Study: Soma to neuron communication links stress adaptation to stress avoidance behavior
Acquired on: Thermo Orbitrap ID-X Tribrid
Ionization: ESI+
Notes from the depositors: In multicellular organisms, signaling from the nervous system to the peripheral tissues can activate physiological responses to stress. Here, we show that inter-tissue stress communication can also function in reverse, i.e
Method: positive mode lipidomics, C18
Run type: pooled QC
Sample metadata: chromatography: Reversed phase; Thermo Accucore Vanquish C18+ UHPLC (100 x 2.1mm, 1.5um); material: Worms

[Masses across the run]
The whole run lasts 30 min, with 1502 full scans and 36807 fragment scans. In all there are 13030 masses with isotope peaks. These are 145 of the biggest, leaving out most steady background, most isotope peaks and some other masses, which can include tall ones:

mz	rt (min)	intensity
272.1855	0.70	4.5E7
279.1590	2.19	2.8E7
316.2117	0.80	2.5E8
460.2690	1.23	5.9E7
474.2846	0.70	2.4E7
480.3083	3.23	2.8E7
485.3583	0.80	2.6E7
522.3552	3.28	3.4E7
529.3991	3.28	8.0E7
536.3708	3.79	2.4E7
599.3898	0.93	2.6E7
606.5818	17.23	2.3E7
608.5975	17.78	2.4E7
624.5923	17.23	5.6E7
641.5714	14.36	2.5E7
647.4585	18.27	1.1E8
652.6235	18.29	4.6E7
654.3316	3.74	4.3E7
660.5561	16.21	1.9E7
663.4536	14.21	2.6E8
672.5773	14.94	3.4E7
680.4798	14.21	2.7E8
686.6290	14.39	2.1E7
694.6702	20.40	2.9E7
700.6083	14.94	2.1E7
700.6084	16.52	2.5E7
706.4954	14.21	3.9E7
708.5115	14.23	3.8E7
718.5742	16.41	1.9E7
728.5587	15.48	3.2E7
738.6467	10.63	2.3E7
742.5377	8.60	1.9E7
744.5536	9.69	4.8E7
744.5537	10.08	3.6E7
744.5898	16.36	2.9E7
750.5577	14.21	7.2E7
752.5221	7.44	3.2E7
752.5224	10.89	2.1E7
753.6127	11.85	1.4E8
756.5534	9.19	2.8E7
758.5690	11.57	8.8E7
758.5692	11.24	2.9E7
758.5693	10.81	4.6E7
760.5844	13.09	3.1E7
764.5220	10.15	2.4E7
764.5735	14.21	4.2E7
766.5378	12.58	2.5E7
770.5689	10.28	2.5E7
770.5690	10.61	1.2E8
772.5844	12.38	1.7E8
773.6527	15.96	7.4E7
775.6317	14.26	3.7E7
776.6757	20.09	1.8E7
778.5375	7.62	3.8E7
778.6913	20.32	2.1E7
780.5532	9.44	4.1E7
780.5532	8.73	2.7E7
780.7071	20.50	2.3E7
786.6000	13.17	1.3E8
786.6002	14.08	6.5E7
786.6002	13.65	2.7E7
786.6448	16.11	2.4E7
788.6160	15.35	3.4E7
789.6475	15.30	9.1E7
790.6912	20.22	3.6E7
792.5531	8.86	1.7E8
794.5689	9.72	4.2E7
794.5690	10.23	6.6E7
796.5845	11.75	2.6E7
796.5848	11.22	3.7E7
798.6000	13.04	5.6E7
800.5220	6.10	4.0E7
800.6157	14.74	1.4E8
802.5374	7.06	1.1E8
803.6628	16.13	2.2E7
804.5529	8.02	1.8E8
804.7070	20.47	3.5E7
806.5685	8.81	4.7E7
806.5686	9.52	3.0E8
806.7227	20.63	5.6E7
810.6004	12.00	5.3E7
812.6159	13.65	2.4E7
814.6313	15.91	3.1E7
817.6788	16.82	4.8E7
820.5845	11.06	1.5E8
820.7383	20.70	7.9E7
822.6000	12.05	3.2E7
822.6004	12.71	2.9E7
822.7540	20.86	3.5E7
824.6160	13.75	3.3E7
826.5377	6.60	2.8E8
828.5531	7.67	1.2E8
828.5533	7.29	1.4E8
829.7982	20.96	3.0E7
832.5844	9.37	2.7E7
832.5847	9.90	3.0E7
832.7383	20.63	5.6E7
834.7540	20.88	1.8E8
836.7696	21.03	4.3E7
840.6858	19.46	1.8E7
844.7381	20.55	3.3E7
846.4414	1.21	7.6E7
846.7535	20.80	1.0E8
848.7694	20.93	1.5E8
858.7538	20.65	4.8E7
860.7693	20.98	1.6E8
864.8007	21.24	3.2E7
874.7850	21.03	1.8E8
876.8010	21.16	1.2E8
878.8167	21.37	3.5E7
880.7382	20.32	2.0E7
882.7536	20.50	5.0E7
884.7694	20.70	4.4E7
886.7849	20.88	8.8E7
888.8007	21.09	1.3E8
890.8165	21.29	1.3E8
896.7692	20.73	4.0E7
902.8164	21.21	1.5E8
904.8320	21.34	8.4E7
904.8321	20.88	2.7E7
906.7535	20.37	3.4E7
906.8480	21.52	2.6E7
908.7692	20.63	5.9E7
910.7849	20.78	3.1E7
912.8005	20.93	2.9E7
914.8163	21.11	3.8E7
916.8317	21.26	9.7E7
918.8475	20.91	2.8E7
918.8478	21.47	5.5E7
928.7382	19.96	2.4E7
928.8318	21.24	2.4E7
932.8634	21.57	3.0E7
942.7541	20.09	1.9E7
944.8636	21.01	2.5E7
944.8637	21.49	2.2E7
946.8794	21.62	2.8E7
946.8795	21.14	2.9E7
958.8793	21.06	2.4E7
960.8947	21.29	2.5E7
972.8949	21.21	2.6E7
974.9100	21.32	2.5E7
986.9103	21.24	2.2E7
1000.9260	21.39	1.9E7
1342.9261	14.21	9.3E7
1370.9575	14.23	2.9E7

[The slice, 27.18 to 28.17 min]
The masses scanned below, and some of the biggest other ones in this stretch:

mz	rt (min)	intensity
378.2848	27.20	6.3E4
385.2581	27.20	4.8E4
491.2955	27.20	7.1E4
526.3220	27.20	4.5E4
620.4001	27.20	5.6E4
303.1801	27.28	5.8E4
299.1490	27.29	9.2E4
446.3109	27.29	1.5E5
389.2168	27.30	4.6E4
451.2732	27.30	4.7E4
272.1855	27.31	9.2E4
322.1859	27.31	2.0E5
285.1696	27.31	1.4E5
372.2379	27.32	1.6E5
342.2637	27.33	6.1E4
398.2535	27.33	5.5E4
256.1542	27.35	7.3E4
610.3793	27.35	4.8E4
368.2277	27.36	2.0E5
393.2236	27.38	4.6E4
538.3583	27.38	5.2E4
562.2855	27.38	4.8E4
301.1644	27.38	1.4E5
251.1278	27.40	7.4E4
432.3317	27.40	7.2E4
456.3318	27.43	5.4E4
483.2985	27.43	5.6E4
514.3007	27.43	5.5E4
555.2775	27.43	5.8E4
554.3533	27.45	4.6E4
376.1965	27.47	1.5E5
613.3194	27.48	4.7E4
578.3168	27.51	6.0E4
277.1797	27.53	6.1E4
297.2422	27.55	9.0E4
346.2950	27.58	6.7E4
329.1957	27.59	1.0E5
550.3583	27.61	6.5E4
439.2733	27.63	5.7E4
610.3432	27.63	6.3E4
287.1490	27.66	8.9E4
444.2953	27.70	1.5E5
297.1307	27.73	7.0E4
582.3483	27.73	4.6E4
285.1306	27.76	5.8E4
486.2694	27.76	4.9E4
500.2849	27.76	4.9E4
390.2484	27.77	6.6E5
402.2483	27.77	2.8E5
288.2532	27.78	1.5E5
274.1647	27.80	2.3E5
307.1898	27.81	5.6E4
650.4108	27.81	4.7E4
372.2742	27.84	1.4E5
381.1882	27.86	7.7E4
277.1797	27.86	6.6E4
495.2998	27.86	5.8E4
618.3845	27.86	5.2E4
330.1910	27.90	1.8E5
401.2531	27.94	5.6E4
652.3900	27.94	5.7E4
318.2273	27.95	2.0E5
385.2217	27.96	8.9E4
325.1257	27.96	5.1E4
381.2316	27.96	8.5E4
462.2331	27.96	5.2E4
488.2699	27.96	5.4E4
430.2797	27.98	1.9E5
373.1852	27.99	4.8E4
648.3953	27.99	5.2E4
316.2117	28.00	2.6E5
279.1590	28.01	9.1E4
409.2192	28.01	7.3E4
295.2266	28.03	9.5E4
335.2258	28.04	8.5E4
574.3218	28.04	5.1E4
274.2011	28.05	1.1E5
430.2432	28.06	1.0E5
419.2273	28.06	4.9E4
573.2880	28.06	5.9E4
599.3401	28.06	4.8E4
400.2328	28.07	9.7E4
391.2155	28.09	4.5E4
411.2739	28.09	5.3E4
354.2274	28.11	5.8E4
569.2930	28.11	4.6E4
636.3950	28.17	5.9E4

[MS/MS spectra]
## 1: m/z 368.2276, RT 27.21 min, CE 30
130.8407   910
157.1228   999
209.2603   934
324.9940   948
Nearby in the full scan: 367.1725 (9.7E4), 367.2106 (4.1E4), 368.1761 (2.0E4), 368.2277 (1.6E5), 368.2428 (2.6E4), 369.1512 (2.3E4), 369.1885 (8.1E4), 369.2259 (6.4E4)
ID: Ion formula C16H34NO8+; adduct and structure open. Another ion of the same compound would help confirm this. Some main peaks are unassigned, so the spectrum may be mixed.

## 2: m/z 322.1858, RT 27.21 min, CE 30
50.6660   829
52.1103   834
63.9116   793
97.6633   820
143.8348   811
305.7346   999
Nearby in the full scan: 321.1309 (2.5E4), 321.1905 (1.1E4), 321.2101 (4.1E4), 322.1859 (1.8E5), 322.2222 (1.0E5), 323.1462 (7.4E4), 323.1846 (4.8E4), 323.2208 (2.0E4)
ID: Best ion formula, uncertain: C14H28NO7+. A better scan would help confirm this. Some main peaks are unassigned, so the spectrum may be mixed.

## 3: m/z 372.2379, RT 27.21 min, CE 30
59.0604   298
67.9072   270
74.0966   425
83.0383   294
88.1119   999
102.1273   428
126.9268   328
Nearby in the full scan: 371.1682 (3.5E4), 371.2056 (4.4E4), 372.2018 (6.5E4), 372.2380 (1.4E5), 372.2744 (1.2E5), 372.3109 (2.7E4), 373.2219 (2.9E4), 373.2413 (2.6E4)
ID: Best ion formula, uncertain: C19H34NO6+. A better scan would help confirm this. The spectrum may be mixed.
Fragment ions:
74.0966 C4H12N+
88.1119 C5H14N+
102.1273 C6H16N+

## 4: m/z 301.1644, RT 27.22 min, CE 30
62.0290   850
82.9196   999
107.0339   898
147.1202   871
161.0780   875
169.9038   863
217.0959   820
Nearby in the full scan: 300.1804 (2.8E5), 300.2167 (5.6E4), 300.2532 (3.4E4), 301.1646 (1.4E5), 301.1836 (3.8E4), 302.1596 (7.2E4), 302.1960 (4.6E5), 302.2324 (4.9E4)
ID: Best ion formula, uncertain: C15H25O6+. A better scan would help confirm this. Some main peaks are unassigned, so the spectrum may be mixed.

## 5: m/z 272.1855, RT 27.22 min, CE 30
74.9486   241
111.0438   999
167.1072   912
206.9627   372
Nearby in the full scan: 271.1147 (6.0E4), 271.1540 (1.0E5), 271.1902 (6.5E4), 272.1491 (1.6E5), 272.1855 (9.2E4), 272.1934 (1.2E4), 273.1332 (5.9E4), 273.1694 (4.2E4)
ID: Ion formula C14H26NO4+; adduct and structure open. A better scan would help confirm this. The spectrum may be mixed.
Fragment ions:
111.0438 C6H7O2+
167.1072 C10H15O2+

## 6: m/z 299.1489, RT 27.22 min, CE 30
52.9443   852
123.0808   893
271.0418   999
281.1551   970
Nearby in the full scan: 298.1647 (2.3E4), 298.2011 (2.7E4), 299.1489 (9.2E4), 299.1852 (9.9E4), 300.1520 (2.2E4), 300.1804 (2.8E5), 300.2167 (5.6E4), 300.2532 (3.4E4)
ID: Best ion formula, uncertain: C15H23O6+. Another ion of the same compound would help confirm this. Some main peaks are unassigned, so the spectrum may be mixed. The spectrum may be mixed.

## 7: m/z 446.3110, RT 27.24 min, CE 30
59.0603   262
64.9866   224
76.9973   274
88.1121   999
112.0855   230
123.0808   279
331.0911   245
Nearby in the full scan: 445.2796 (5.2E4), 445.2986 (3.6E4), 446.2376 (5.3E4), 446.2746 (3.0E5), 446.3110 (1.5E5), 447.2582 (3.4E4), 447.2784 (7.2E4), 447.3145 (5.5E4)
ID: Candidate ion formulas, none certain: C23H44NO7+ 0.35. Fragments with one fitting formula: 88.1121 C5H14N+, 59.0603 C2H7N2+. The spectrum may be mixed.

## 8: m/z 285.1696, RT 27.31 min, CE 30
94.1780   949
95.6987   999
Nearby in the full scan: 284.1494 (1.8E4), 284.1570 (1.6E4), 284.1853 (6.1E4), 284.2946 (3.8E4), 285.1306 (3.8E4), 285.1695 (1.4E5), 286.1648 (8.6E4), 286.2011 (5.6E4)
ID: Best ion formula, uncertain: C15H25O5+. Another ion of the same compound would help confirm this. Some main peaks are unassigned, so the spectrum may be mixed.

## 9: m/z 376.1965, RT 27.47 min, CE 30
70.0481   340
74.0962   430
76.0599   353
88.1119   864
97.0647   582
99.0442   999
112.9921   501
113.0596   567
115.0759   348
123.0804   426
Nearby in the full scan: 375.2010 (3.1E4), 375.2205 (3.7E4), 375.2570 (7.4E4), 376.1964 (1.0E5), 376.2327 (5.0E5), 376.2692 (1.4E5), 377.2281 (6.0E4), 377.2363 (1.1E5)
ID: Best ion formula, uncertain: C17H30NO8+. The spectrum may be mixed.
Fragment ions:
97.0647 C6H9O+
99.0442 C5H7O2+
113.0596 C6H9O2+
115.0759 C6H11O2+
123.0804 C8H11O+

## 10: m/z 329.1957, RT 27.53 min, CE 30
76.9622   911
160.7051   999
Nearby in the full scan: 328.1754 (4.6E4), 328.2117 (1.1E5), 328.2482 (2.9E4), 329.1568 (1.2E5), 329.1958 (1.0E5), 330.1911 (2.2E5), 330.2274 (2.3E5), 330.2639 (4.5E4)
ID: Best ion formula, uncertain: C17H29O6+. Another ion of the same compound would help confirm this. Some main peaks are unassigned, so the spectrum may be mixed. The spectrum may be mixed.

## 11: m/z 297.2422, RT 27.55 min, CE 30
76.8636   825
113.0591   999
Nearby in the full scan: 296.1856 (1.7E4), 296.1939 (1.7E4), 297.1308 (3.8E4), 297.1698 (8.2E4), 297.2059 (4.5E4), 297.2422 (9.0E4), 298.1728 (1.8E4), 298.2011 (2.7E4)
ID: Best ion formula, uncertain: C18H33O3+. A better scan would help confirm this. The spectrum may be mixed.
Fragment ions:
113.0591 C6H9O2+

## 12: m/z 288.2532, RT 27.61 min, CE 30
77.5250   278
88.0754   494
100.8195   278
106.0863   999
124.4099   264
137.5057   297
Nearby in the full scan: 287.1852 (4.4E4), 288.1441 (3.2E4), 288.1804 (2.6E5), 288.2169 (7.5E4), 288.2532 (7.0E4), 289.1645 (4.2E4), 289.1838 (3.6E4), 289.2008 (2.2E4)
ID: Likely Lauryl diethanolamide, CCCCCCCCCCCC(=O)N(CCO)CCO or a close isomer (C16H33NO3, [M+H]+). The spectrum may be mixed.
Ranked candidates for C16H33NO3 [M+H]+:
Lauryl diethanolamide, CCCCCCCCCCCC(=O)N(CCO)CCO 0.39
none of these 0.61
Fragment ions:
88.0754 C4H10NO+
106.0863 C4H12NO2+

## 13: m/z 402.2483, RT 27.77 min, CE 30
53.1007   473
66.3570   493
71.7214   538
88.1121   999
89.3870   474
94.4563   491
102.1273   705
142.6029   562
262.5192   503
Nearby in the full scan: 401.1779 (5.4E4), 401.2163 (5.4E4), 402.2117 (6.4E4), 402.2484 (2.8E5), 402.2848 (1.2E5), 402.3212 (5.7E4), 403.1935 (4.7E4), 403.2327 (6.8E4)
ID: Best ion formula, uncertain: C20H36NO7+. A better scan would help confirm this. Some main peaks are unassigned, so the spectrum may be mixed.

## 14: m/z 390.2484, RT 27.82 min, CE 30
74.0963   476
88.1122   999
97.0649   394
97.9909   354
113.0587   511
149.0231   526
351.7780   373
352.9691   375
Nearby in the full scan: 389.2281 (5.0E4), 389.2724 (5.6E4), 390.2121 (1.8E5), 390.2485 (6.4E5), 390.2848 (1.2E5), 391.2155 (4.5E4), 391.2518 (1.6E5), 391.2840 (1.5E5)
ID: Best ion formula, uncertain: C19H36NO7+. A better scan would help confirm this.
Fragment ions:
74.0963 C4H12N+
88.1122 C5H14N+
97.0649 C6H9O+
113.0587 C6H9O2+
149.0231 C8H5O3+

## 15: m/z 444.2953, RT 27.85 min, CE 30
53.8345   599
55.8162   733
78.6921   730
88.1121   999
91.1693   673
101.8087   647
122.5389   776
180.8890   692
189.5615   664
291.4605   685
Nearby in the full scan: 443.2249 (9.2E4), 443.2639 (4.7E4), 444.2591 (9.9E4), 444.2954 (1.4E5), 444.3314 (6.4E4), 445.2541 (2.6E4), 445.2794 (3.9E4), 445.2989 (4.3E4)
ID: Best ion formula, uncertain: C23H42NO7+. A better scan would help confirm this. Some main peaks are unassigned, so the spectrum may be mixed. The spectrum may be mixed.

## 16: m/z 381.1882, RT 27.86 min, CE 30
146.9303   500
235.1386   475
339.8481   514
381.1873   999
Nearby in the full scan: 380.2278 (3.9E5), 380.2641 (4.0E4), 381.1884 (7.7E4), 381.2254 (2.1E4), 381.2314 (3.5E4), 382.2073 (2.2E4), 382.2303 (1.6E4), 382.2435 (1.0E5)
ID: Best ion formula, uncertain: C18H30NaO7+. Another ion of the same compound would help confirm this. Some main peaks are unassigned, so the spectrum may be mixed. The spectrum may be mixed.

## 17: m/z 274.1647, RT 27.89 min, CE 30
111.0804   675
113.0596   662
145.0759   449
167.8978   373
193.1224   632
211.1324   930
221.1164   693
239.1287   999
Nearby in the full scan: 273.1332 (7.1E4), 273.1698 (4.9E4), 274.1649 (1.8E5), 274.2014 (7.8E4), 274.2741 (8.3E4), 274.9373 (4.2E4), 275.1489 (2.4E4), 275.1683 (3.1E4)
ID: C13H24NO5+; most likely C13H20O5 as [M+NH4]+. No structure assigned. The spectrum may be mixed.
Fragment ions:
111.0804 C7H11O+
113.0596 C6H9O2+
193.1224 C12H17O2+
211.1324 C12H19O3+
221.1164 C13H17O3+

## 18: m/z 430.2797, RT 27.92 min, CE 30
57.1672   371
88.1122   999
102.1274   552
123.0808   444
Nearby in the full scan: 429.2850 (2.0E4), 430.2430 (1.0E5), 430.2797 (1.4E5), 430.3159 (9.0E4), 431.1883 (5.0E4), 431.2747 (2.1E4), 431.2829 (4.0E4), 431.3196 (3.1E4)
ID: Best ion formula, uncertain: C22H40NO7+. Another ion of the same compound would help confirm this. The spectrum may be mixed.
Fragment ions:
88.1122 C5H14N+
102.1274 C6H16N+
123.0808 C8H11O+

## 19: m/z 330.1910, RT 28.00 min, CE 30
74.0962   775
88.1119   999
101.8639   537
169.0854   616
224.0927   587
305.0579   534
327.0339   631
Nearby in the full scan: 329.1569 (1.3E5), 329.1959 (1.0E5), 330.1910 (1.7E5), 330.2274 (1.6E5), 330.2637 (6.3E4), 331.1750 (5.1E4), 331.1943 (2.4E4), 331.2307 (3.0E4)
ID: Ion formula C16H28NO6+; adduct and structure open. A better scan would help confirm this. The spectrum may be mixed.
Fragment ions:
169.0854 C9H13O3+

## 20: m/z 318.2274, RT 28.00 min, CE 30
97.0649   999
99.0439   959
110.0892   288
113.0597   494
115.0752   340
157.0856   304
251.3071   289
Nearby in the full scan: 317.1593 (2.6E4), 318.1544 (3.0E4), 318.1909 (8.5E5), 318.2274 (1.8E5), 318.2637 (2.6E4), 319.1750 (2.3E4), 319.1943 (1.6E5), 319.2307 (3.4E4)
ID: Best ion formula, uncertain: C16H32NO5+. The spectrum may be mixed.
Fragment ions:
97.0649 C6H9O+
99.0439 C5H7O2+
113.0597 C6H9O2+
115.0752 C6H11O2+
157.0856 C8H13O3+

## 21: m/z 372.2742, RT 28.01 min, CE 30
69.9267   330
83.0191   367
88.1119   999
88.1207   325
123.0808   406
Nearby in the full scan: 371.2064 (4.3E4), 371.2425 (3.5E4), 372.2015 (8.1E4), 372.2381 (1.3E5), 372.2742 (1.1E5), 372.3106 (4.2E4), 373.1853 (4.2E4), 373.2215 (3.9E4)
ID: Best ion formula, uncertain: C20H38NO5+. The spectrum may be mixed.
Fragment ions:
88.1119 C5H14N+
123.0808 C8H11O+

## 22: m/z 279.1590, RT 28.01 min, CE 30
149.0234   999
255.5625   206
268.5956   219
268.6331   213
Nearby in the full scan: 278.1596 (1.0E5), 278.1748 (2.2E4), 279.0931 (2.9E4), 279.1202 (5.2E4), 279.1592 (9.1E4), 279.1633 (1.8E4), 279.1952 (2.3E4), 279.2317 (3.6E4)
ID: C16H23O4+; most likely C16H22O4 as [M+H]+. No structure assigned. Class: Benzene and substituted derivatives. A better scan would help confirm this. The spectrum may be mixed.
Ranked candidates for C16H22O4 [M+H]+:
Dibutyl phthalate, CCCCOC(=O)c1ccccc1C(=O)OCCCC 0.23
Diisobutyl phthalate, CC(C)COC(=O)c1ccccc1C(=O)OCC(C)C 0.05
Octyl hydrogen phthalate, CCCCCCCCOC(=O)c1ccccc1C(=O)O 0.03
none of these 0.69
Fragment ions:
149.0234 C8H5O3+

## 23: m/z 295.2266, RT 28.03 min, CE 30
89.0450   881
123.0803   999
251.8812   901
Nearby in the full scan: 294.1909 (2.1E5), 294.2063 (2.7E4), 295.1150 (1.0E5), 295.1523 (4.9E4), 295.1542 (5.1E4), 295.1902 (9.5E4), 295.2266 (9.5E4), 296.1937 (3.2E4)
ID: Best ion formula, uncertain: C18H31O3+. Another ion of the same compound would help confirm this. The spectrum may be mixed.

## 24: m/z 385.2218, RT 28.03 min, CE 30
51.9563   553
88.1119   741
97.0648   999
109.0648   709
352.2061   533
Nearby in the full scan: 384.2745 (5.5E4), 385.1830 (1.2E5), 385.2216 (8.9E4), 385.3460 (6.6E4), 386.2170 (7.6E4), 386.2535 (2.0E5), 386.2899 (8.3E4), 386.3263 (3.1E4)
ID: Best ion formula, uncertain: C20H33O7+. Another ion of the same compound would help confirm this. Some main peaks are unassigned, so the spectrum may be mixed. The spectrum may be mixed.

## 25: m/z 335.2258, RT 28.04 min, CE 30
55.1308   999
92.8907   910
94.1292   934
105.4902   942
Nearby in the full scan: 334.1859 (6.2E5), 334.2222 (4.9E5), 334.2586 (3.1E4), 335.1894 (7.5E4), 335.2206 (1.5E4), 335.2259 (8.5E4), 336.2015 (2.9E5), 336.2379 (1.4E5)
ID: Ion formula C16H32NO6+; adduct and structure open. The selected precursor is its M+1 isotope peak. The spectrum may be mixed.

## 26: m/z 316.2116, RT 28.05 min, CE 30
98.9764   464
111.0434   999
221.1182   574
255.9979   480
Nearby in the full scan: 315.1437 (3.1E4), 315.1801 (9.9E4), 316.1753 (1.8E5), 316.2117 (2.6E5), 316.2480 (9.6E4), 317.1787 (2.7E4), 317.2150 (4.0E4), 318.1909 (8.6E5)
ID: Best ion formula, uncertain: C16H30NO5+. The spectrum may be mixed.

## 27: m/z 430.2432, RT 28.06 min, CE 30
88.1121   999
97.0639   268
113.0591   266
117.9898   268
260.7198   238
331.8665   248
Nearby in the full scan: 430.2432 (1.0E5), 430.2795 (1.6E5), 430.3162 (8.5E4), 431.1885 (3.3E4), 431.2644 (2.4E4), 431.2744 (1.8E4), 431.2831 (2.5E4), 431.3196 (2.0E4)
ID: Fragments with one fitting formula: 113.0591 C6H9O2+, 88.1121 C5H14N+. The spectrum may be mixed.

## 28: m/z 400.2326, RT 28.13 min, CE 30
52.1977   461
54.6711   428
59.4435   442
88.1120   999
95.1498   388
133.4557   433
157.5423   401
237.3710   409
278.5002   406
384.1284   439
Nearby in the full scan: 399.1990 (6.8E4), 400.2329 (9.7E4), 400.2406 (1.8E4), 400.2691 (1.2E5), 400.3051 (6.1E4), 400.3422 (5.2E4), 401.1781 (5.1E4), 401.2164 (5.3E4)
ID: Ion formula C20H34NO7+; adduct and structure open. A better scan would help confirm this. Some main peaks are unassigned, so the spectrum may be mixed. The spectrum may be mixed.

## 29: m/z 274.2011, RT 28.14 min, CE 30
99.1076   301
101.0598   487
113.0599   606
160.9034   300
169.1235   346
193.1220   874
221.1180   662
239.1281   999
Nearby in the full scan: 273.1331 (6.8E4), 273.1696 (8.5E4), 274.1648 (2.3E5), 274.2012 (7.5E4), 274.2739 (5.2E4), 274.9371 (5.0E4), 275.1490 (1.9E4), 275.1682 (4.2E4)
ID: Best ion formula, uncertain: C14H28NO4+. A better scan would help confirm this. The spectrum may be mixed.

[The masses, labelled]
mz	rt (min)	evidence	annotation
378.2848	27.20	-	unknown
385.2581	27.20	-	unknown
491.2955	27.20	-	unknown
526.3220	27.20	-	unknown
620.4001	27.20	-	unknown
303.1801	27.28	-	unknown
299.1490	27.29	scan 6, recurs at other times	tentatively C15H23O6+ (the spectrum may be mixed) (perhaps background, or a peak's tail)
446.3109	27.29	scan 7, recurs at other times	unknown (perhaps background, or a peak's tail)
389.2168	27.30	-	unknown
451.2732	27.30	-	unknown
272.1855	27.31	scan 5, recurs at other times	probably C14H26NO4+ (the spectrum may be mixed) (perhaps background, or a peak's tail)
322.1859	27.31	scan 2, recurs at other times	tentatively C14H28NO7+ (the spectrum may be mixed) (perhaps background, or a peak's tail)
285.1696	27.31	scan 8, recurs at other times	tentatively C15H25O5+ (the spectrum may be mixed) (perhaps background, or a peak's tail)
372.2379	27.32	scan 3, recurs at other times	tentatively C19H34NO6+ (the spectrum may be mixed) (perhaps background, or a peak's tail)
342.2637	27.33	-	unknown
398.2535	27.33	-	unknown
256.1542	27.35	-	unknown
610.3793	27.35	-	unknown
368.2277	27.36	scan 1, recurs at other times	probably C16H34NO8+ (the spectrum may be mixed) (perhaps background, or a peak's tail)
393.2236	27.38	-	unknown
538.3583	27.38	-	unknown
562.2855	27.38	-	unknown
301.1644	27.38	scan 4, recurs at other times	tentatively C15H25O6+ (the spectrum may be mixed) (perhaps background, or a peak's tail)
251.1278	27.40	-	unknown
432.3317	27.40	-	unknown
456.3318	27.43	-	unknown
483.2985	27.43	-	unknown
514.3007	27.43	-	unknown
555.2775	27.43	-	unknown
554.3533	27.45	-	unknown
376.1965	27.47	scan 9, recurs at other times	tentatively C17H30NO8+ (the spectrum may be mixed) (perhaps background, or a peak's tail)
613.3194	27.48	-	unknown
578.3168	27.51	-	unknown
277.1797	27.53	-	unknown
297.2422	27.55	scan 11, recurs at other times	tentatively C18H33O3+ (the spectrum may be mixed) (perhaps background, or a peak's tail)
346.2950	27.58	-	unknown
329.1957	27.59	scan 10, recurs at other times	tentatively C17H29O6+ (the spectrum may be mixed) (perhaps background, or a peak's tail)
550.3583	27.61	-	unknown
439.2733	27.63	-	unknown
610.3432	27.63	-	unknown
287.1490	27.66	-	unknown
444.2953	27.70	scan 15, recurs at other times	tentatively C23H42NO7+ (the spectrum may be mixed) (perhaps background, or a peak's tail)
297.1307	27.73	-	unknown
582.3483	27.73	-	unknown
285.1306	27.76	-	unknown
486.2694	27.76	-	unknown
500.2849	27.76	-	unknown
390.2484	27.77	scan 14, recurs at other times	tentatively C19H36NO7+ (perhaps background, or a peak's tail)
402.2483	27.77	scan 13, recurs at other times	tentatively C20H36NO7+ (the spectrum may be mixed) (perhaps background, or a peak's tail)
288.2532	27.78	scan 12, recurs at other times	likely Lauryl diethanolamide or an isomer, C16H33NO3 [M+H]+ (the spectrum may be mixed), usually a lab contaminant (perhaps background, or a peak's tail)
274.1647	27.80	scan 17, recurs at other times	probably C13H20O5 [M+NH4]+ (the spectrum may be mixed) (perhaps background, or a peak's tail)
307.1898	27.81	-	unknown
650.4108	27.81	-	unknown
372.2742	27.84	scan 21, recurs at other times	tentatively C20H38NO5+ (the spectrum may be mixed) (perhaps background, or a peak's tail)
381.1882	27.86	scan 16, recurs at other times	tentatively C18H30NaO7+ (the spectrum may be mixed) (perhaps background, or a peak's tail)
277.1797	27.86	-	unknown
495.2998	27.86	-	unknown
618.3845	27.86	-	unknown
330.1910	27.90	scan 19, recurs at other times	probably C16H28NO6+ (the spectrum may be mixed) (perhaps background, or a peak's tail)
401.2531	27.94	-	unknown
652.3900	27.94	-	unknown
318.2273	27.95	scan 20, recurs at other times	tentatively C16H32NO5+ (the spectrum may be mixed) (perhaps background, or a peak's tail)
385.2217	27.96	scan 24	tentatively C20H33O7+ (the spectrum may be mixed)
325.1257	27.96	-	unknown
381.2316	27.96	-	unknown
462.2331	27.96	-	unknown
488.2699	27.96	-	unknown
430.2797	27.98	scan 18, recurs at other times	tentatively C22H40NO7+ (the spectrum may be mixed) (perhaps background, or a peak's tail)
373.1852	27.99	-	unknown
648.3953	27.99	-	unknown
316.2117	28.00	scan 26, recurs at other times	tentatively C16H30NO5+ (the spectrum may be mixed) (perhaps background, or a peak's tail)
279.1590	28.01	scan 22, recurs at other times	probably C16H22O4 [M+H]+ (the spectrum may be mixed) (perhaps background, or a peak's tail)
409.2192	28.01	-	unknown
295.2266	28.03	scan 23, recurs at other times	tentatively C18H31O3+ (the spectrum may be mixed) (perhaps background, or a peak's tail)
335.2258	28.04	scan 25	perhaps an isotope peak of C16H32NO6+
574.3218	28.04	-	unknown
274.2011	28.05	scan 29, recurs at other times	tentatively C14H28NO4+ (the spectrum may be mixed) (perhaps background, or a peak's tail)
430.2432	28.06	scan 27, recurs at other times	unknown (perhaps background, or a peak's tail)
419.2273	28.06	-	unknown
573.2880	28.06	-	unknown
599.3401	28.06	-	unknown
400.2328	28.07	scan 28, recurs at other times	probably C20H34NO7+ (the spectrum may be mixed) (perhaps background, or a peak's tail)
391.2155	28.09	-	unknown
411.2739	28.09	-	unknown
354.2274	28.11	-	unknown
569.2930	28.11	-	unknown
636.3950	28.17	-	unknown